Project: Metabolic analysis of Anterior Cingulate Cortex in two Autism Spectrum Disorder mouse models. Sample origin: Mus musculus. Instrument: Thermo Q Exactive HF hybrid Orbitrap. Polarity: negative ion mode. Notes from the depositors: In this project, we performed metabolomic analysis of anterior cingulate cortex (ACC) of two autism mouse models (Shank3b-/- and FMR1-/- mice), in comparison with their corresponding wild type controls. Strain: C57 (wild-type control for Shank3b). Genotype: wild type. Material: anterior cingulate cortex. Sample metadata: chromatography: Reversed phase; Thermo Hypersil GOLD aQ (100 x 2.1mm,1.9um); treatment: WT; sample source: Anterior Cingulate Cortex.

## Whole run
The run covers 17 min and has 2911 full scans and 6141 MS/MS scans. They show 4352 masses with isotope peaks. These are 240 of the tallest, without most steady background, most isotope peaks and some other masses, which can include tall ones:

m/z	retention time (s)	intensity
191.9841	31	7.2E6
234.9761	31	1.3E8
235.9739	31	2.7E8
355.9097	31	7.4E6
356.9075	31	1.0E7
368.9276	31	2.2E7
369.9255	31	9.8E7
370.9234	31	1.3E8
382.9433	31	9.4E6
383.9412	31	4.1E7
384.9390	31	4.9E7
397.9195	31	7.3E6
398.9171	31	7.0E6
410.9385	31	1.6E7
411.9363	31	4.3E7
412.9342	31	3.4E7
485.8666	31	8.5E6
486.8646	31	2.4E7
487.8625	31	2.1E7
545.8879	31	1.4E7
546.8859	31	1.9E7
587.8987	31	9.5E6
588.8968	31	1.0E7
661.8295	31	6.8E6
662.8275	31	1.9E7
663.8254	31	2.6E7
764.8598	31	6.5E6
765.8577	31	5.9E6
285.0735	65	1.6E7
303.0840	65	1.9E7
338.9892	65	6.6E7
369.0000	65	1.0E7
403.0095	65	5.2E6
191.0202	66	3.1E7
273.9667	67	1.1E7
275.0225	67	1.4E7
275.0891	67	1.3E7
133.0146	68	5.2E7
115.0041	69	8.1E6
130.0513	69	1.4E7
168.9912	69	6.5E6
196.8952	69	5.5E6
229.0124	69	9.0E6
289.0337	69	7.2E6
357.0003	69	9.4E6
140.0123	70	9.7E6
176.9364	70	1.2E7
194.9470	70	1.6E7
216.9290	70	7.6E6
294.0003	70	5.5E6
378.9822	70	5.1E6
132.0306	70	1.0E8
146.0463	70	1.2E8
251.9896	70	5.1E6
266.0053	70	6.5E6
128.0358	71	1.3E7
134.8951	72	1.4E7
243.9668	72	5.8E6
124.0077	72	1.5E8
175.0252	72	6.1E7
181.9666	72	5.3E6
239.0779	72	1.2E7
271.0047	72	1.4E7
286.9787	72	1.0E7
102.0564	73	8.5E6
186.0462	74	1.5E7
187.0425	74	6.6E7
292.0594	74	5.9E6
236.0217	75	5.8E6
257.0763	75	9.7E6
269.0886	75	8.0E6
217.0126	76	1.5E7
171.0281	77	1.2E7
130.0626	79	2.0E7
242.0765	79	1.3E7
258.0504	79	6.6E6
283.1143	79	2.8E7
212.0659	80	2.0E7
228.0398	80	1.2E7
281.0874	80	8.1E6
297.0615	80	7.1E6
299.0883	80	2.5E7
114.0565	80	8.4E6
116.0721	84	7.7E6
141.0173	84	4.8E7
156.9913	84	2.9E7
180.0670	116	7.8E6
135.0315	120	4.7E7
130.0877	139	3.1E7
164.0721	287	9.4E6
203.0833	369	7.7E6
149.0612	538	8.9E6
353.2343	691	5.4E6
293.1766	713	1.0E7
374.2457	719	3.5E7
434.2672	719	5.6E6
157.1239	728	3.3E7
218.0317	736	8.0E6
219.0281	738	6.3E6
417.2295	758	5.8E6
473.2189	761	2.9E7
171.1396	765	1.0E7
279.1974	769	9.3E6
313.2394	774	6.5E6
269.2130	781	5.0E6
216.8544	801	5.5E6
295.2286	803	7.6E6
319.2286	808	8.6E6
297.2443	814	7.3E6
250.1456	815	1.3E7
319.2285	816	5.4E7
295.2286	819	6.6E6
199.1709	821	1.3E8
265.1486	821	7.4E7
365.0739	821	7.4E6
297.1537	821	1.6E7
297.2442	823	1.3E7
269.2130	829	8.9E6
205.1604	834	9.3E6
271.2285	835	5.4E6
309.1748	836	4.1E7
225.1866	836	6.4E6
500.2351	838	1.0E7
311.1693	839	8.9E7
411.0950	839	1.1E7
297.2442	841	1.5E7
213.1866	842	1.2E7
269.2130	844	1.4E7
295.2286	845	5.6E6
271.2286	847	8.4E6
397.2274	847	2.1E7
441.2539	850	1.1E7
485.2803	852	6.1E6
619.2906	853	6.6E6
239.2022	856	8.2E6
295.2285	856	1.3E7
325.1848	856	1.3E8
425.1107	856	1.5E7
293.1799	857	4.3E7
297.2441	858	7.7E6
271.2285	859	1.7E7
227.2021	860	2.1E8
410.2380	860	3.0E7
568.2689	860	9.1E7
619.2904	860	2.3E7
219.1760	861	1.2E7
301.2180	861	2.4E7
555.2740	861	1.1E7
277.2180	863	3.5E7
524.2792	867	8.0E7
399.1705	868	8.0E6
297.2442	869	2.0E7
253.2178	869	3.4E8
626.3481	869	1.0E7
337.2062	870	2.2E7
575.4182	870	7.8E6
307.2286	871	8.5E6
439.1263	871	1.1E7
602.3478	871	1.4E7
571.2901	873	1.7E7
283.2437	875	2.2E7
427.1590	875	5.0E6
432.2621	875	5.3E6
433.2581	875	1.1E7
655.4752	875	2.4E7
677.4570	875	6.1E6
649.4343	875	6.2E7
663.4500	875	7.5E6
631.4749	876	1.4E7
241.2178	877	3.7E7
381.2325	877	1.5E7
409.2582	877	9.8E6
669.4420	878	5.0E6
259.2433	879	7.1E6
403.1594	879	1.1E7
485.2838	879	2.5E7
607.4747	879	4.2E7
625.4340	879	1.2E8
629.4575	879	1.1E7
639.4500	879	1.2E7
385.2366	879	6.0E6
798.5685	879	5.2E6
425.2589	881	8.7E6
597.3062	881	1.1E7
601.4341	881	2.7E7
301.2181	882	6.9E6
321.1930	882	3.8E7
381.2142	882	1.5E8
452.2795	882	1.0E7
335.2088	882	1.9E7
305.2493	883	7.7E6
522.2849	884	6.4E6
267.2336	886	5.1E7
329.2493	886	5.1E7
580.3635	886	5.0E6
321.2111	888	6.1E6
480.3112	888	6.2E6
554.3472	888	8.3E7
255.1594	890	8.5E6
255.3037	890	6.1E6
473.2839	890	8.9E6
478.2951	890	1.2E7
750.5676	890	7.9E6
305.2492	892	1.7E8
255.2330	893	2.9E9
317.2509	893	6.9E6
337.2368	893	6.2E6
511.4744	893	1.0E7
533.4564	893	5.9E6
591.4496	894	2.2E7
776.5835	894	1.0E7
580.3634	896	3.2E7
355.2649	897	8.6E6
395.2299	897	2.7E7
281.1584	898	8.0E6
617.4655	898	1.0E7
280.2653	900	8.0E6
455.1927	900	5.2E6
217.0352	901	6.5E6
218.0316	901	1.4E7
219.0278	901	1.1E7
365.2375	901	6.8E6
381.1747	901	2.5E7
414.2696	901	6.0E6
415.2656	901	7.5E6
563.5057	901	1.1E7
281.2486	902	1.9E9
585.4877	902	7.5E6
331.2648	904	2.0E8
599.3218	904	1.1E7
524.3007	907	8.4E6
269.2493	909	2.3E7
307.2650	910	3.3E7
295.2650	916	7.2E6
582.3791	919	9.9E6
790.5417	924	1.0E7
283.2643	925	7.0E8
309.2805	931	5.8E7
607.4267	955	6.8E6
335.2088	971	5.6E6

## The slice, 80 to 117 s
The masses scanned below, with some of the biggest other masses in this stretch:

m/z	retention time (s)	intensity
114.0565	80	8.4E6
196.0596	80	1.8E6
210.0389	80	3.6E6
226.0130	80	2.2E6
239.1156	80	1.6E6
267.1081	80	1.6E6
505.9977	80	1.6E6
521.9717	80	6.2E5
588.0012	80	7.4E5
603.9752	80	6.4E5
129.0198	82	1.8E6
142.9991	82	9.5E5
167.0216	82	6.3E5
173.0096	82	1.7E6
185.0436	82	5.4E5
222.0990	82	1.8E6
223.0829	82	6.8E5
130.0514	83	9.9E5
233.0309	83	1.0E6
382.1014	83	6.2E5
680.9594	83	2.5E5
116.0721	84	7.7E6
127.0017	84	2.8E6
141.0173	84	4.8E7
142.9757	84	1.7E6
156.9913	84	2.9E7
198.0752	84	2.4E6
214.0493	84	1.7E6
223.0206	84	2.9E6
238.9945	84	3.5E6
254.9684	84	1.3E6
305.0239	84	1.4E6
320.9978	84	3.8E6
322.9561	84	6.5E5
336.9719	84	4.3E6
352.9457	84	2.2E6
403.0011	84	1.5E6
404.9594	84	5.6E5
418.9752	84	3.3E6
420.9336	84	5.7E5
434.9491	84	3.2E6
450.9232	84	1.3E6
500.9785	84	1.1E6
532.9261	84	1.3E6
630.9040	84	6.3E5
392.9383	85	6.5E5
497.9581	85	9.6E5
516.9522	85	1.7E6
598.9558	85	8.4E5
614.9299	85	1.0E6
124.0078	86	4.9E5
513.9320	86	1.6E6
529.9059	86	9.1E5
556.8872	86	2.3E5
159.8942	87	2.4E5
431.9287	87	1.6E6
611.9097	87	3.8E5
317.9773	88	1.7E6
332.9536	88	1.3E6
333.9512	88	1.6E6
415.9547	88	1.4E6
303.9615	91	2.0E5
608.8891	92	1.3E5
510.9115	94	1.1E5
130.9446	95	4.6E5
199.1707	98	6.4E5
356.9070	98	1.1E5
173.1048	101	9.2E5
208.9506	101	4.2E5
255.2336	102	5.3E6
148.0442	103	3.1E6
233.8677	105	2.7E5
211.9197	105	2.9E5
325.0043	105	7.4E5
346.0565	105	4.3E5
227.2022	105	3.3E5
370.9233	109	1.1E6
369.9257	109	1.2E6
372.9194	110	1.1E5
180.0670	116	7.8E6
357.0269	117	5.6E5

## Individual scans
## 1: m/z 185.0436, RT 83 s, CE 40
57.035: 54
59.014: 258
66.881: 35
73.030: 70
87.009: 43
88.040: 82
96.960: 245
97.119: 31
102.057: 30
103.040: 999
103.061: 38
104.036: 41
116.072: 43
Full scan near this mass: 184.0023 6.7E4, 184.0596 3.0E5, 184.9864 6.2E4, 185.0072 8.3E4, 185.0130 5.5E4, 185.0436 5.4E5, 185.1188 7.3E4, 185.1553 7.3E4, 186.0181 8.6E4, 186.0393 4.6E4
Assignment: Formula: undetermined. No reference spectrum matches.

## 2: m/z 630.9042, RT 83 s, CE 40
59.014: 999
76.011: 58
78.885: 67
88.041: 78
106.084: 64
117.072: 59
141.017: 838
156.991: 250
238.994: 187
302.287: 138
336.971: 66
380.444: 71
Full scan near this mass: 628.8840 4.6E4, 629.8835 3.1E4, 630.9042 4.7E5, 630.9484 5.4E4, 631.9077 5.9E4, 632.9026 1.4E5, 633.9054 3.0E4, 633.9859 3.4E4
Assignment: Formula: undetermined. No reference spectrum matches.

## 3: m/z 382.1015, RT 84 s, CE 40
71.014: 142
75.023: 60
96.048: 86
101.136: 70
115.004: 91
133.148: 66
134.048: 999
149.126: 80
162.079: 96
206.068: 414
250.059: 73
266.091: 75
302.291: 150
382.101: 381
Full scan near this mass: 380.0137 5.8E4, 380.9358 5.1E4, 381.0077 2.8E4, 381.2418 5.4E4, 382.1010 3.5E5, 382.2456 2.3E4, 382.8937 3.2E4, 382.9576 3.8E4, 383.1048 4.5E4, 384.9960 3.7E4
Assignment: [M-H]-, C14H17N5O8, OC1C(O)C(CO)OC1n1cnc2c(NC(CC(=O)O)C(=O)O)ncnc21, S-N6-succinyladenosine [level 2]. Belongs to Nucleosides, nucleotides, and analogues / Purine nucleosides.
Assigned peaks:
m/z 382.101 precursor
m/z 266.091 C10H12N5O4- (*Nc1ncnc2c1ncn2C1OC(CO)C(O)C1O)
m/z 250.059 C9H8N5O4- (*n1cnc2c(NC(CC(=O)O)C(=O)O)ncnc21)
m/z 162.079 C7H8N5-
m/z 134.048 C5H4N5- deprotonated adenine
m/z 115.004 C4H3O4- (*C(CC(=O)O)C(=O)O)
m/z 71.014 C3H3O2-

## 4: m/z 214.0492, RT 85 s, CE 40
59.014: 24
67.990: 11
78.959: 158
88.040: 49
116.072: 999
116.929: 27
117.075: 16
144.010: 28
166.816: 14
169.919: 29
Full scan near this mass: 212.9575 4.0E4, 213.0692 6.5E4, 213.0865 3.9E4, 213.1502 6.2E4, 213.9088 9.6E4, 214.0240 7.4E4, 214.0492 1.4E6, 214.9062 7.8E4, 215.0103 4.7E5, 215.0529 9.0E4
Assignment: Formula only (level 4): C5H14NO6P, [M-H]-.
Assigned peaks:
m/z 116.072 C5H10NO2- (loss of H3PO4)
m/z 88.040 C3H6NO2-
m/z 78.959 O3P-

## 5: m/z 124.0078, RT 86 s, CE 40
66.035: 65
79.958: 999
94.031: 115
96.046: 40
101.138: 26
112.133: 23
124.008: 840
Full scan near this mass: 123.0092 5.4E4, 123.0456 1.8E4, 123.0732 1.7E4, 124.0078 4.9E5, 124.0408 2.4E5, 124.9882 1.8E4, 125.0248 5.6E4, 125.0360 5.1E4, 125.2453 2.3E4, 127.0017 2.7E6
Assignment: Taurine, NCCS(=O)(=O)O; C2H7NO3S, [M-H]-. No standard was run. Likely class: Organic sulfonic acids and derivatives.
Chance of each structure for C2H7NO3S [M-H]-:
Taurine, NCCS(=O)(=O)O 95%
other 5%

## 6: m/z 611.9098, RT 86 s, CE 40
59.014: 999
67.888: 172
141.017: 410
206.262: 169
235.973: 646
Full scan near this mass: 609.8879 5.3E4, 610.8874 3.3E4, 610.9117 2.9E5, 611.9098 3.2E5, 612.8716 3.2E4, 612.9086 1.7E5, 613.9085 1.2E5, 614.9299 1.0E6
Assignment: Formula: undetermined. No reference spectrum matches.

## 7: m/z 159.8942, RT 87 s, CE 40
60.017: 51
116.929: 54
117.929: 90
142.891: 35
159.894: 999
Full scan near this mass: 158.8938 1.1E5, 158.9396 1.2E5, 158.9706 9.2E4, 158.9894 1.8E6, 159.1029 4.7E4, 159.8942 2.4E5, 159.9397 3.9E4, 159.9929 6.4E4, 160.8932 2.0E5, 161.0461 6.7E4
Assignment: Likely inorganic or metal-containing ion.

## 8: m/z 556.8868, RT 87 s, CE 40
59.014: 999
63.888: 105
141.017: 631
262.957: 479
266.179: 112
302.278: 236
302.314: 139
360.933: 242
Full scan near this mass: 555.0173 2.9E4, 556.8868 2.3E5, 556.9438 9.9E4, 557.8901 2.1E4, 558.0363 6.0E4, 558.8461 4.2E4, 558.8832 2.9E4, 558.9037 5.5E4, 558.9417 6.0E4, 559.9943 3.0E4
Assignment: Reads as salt cluster ion (C8H7O14ClF3Na6-).

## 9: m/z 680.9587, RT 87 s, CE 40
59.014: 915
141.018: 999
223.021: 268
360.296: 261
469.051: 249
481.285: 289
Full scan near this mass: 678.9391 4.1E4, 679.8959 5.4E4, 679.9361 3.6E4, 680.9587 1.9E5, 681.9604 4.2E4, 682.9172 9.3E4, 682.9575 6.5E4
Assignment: Reads as salt cluster ion (C14H24O18PNa4K2-).

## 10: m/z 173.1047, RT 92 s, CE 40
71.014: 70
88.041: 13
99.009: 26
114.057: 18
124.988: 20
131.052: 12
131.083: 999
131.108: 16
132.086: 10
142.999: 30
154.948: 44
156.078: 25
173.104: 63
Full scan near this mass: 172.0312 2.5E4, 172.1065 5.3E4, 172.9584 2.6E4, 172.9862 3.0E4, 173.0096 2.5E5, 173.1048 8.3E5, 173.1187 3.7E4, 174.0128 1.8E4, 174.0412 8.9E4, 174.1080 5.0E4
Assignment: Ion formula C6H13N4O2-; adduct and structure open. Likely class: Carboxylic acids and derivatives.
Assigned peaks:
m/z 173.104 precursor
m/z 131.083 C5H11N2O2- (loss of CH2N2)
m/z 71.014 C3H3O2-

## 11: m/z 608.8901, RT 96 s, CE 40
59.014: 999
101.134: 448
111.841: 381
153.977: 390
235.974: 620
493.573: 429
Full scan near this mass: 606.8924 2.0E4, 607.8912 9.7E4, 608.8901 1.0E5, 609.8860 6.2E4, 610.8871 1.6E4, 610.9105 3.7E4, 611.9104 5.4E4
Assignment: Likely inorganic or metal-containing ion.

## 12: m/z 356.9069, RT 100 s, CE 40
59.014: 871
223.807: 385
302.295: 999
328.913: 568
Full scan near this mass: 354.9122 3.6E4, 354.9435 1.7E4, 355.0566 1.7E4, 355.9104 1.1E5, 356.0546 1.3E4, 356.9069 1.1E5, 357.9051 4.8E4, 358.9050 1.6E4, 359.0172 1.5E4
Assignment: Ion formula probably C9H3Cl2O11-.

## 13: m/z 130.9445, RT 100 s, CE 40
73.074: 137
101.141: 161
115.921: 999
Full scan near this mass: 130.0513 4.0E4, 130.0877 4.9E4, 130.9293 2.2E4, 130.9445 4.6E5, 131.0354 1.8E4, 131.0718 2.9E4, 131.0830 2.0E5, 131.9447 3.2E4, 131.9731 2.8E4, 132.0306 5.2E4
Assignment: Likely inorganic or metal-containing ion. This scan alone may not settle the call.

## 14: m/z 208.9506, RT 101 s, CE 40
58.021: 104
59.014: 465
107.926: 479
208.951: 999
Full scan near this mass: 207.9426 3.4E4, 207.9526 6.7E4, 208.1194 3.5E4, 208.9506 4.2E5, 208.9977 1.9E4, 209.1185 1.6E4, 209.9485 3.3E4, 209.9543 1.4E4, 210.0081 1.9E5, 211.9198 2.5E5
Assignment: Likely inorganic or metal-containing ion. This scan alone may not settle the call.

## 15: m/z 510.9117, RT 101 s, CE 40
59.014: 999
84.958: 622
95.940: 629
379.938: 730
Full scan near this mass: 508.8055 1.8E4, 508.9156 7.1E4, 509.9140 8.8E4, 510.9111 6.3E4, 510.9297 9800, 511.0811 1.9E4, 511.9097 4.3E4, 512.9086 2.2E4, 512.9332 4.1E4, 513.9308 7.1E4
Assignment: Likely inorganic or metal-containing ion.

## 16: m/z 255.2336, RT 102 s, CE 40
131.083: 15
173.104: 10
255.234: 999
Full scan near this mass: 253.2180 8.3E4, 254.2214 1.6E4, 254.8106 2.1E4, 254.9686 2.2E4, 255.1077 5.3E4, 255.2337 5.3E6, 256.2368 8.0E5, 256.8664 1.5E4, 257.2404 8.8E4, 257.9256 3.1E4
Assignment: Ion formula probably C16H31O2-.

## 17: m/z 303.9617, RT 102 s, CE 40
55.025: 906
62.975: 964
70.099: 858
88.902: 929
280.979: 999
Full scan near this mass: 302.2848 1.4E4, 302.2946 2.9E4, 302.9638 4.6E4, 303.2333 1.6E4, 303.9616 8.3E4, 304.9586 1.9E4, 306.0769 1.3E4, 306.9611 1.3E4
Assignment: Likely inorganic or metal-containing ion.

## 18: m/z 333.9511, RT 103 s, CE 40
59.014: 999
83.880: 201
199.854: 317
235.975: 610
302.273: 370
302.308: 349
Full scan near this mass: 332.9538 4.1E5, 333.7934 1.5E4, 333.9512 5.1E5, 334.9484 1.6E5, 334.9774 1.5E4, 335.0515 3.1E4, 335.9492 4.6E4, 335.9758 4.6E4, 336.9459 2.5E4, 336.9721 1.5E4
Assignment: Reads as salt cluster ion (C6H11NO8PK2-).

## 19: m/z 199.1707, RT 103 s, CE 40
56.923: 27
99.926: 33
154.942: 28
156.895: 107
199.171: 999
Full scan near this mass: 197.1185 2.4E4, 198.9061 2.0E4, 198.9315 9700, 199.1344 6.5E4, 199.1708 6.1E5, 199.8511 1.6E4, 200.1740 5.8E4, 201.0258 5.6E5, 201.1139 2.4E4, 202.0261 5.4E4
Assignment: Ion formula probably C12H23O2-.

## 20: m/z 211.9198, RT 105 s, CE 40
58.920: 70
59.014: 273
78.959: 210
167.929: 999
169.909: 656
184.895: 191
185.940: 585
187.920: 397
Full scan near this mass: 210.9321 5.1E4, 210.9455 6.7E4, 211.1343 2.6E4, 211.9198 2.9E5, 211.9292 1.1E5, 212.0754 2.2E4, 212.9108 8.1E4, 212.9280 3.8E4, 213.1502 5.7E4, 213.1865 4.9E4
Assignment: Likely inorganic or metal-containing ion.

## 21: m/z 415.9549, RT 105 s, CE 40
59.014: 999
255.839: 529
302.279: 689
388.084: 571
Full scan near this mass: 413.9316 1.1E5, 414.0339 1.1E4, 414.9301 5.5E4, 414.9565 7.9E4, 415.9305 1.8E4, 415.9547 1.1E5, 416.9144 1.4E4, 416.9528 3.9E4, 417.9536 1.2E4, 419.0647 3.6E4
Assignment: Reads as salt cluster ion (C8H14NO10PNaK2-). This scan alone may not settle the call.

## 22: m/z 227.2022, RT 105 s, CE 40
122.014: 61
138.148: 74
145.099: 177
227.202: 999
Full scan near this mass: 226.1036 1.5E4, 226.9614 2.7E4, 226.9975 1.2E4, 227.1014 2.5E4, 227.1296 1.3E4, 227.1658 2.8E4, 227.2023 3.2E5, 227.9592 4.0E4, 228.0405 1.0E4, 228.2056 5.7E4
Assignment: Ion formula probably C14H27O2-.

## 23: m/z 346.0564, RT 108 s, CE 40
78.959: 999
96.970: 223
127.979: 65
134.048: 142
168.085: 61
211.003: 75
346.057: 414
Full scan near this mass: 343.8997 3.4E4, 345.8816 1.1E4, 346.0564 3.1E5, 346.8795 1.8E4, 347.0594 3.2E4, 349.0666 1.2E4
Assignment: Likely adenosine 5'-monophosphate, Nc1ncnc2c1ncn2C1OC(COP(=O)(O)O)C(O)C1O (C10H14N5O7P, [M-H]-). Likely class: Purine nucleotides.
Chance of each structure for C10H14N5O7P [M-H]-:
adenosine 5'-monophosphate, Nc1ncnc2c1ncn2C1OC(COP(=O)(O)O)C(O)C1O 85%
other 15%
Assigned peaks:
m/z 346.057 precursor
m/z 134.048 C5H4N5- deprotonated adenine
m/z 96.970 H2O4P- dihydrogen phosphate
m/z 78.959 O3P- metaphosphate

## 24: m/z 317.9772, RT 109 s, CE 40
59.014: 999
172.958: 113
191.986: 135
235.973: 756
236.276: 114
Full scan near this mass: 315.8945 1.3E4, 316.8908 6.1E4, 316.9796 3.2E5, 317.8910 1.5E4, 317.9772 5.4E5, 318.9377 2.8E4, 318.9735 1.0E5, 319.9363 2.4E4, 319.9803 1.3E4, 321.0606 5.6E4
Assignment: Reads as salt cluster ion (C6H11NO8PNaK-). This scan alone may not settle the call.

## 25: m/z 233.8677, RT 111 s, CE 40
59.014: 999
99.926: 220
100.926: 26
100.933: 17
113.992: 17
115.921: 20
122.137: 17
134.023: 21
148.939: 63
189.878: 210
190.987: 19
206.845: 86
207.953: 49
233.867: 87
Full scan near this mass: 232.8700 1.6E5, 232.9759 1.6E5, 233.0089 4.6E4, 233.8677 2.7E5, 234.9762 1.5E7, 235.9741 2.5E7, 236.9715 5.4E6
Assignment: Likely inorganic or metal-containing ion.

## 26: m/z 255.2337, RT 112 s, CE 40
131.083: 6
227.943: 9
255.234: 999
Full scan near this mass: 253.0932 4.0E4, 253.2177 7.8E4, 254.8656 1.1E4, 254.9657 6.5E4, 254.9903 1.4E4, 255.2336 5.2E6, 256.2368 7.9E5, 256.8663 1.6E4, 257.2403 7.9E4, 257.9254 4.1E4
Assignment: Ion formula probably C16H31O2-. This scan alone may not settle the call.

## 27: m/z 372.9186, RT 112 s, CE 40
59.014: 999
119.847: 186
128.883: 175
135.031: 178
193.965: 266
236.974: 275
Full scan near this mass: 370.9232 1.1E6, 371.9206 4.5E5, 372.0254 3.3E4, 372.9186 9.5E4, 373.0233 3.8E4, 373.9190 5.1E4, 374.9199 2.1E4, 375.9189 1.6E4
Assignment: Formula: undetermined. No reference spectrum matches.

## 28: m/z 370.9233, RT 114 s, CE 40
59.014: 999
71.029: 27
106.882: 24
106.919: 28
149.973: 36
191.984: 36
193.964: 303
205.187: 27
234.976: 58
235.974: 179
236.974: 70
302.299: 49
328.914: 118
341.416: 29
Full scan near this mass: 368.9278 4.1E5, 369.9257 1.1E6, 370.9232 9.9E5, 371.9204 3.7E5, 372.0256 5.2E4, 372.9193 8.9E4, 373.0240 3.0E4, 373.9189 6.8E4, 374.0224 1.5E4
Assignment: Likely inorganic or metal-containing ion.

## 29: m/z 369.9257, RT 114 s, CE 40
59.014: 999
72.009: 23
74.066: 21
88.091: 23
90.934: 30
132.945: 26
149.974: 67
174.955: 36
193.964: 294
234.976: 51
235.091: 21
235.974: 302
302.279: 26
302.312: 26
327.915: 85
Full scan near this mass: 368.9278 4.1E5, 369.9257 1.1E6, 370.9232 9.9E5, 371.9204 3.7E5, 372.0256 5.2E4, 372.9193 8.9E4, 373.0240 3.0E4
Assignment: Likely inorganic or metal-containing ion.

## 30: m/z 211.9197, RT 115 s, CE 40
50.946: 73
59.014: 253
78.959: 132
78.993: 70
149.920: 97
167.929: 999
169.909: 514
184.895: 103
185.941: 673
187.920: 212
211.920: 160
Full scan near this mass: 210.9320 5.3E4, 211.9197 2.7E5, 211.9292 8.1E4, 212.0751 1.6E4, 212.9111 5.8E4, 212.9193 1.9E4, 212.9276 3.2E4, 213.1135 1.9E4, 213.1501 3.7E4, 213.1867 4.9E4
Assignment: Likely inorganic or metal-containing ion.

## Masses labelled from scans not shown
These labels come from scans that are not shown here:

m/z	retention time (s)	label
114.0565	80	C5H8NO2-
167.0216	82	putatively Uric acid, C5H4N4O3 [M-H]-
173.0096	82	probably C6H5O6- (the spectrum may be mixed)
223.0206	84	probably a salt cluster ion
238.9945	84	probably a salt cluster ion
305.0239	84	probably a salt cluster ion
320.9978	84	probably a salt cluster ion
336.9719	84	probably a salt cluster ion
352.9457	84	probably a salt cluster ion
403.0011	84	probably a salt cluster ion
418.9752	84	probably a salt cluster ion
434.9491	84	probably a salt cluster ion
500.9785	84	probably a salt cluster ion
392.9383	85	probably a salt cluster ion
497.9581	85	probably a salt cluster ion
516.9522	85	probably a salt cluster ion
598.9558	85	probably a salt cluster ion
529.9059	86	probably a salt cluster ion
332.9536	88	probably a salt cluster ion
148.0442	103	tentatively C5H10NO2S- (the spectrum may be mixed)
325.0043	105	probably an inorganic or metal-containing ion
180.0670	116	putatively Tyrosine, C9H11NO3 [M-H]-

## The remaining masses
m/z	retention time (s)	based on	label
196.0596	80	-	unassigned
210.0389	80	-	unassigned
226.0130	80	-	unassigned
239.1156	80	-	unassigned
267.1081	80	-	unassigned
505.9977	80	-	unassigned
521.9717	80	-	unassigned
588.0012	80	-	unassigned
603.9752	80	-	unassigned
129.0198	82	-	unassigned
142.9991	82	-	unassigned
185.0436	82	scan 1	unassigned
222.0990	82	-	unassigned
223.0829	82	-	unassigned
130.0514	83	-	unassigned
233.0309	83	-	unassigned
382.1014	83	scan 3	putatively S-N6-succinyladenosine, C14H17N5O8 [M-H]-
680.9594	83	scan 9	probably a salt cluster ion
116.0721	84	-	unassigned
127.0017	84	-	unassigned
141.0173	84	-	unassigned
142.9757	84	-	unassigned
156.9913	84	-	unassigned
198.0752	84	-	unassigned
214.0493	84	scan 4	probably C5H14NO6P [M-H]-
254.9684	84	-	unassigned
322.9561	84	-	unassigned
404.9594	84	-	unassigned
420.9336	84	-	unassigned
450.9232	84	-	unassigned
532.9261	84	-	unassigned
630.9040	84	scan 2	unassigned
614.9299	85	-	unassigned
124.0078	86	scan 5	Taurine, C2H7NO3S [M-H]-
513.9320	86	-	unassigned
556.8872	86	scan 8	probably a salt cluster ion
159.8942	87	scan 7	probably an inorganic or metal-containing ion
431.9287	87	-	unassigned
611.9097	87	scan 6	unassigned
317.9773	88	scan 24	probably a salt cluster ion
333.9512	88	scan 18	probably a salt cluster ion
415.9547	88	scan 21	probably a salt cluster ion
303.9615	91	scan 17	probably an inorganic or metal-containing ion
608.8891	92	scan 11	probably an inorganic or metal-containing ion
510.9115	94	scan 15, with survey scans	probably an isotope peak of 508.9158
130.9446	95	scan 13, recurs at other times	probably an inorganic or metal-containing ion (perhaps background, or a peak's tail)
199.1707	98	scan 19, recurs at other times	tentatively C12H23O2- (perhaps background, or a peak's tail)
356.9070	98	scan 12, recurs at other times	tentatively C9H3Cl2O11- (perhaps background, or a peak's tail)
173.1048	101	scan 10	C6H13N4O2-
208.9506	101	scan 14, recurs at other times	probably an inorganic or metal-containing ion (perhaps background, or a peak's tail)
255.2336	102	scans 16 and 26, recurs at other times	tentatively C16H31O2- (perhaps background, or a peak's tail)
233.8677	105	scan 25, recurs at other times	probably an inorganic or metal-containing ion (perhaps background, or a peak's tail)
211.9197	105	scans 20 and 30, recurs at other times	probably an inorganic or metal-containing ion (perhaps background, or a peak's tail)
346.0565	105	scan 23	likely adenosine 5'-monophosphate, C10H14N5O7P [M-H]-
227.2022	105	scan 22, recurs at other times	tentatively C14H27O2- (perhaps background, or a peak's tail)
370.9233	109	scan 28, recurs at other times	probably an inorganic or metal-containing ion (perhaps background, or a peak's tail)
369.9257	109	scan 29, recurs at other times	probably an inorganic or metal-containing ion (perhaps background, or a peak's tail)
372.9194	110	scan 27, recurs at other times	unassigned (perhaps background, or a peak's tail)
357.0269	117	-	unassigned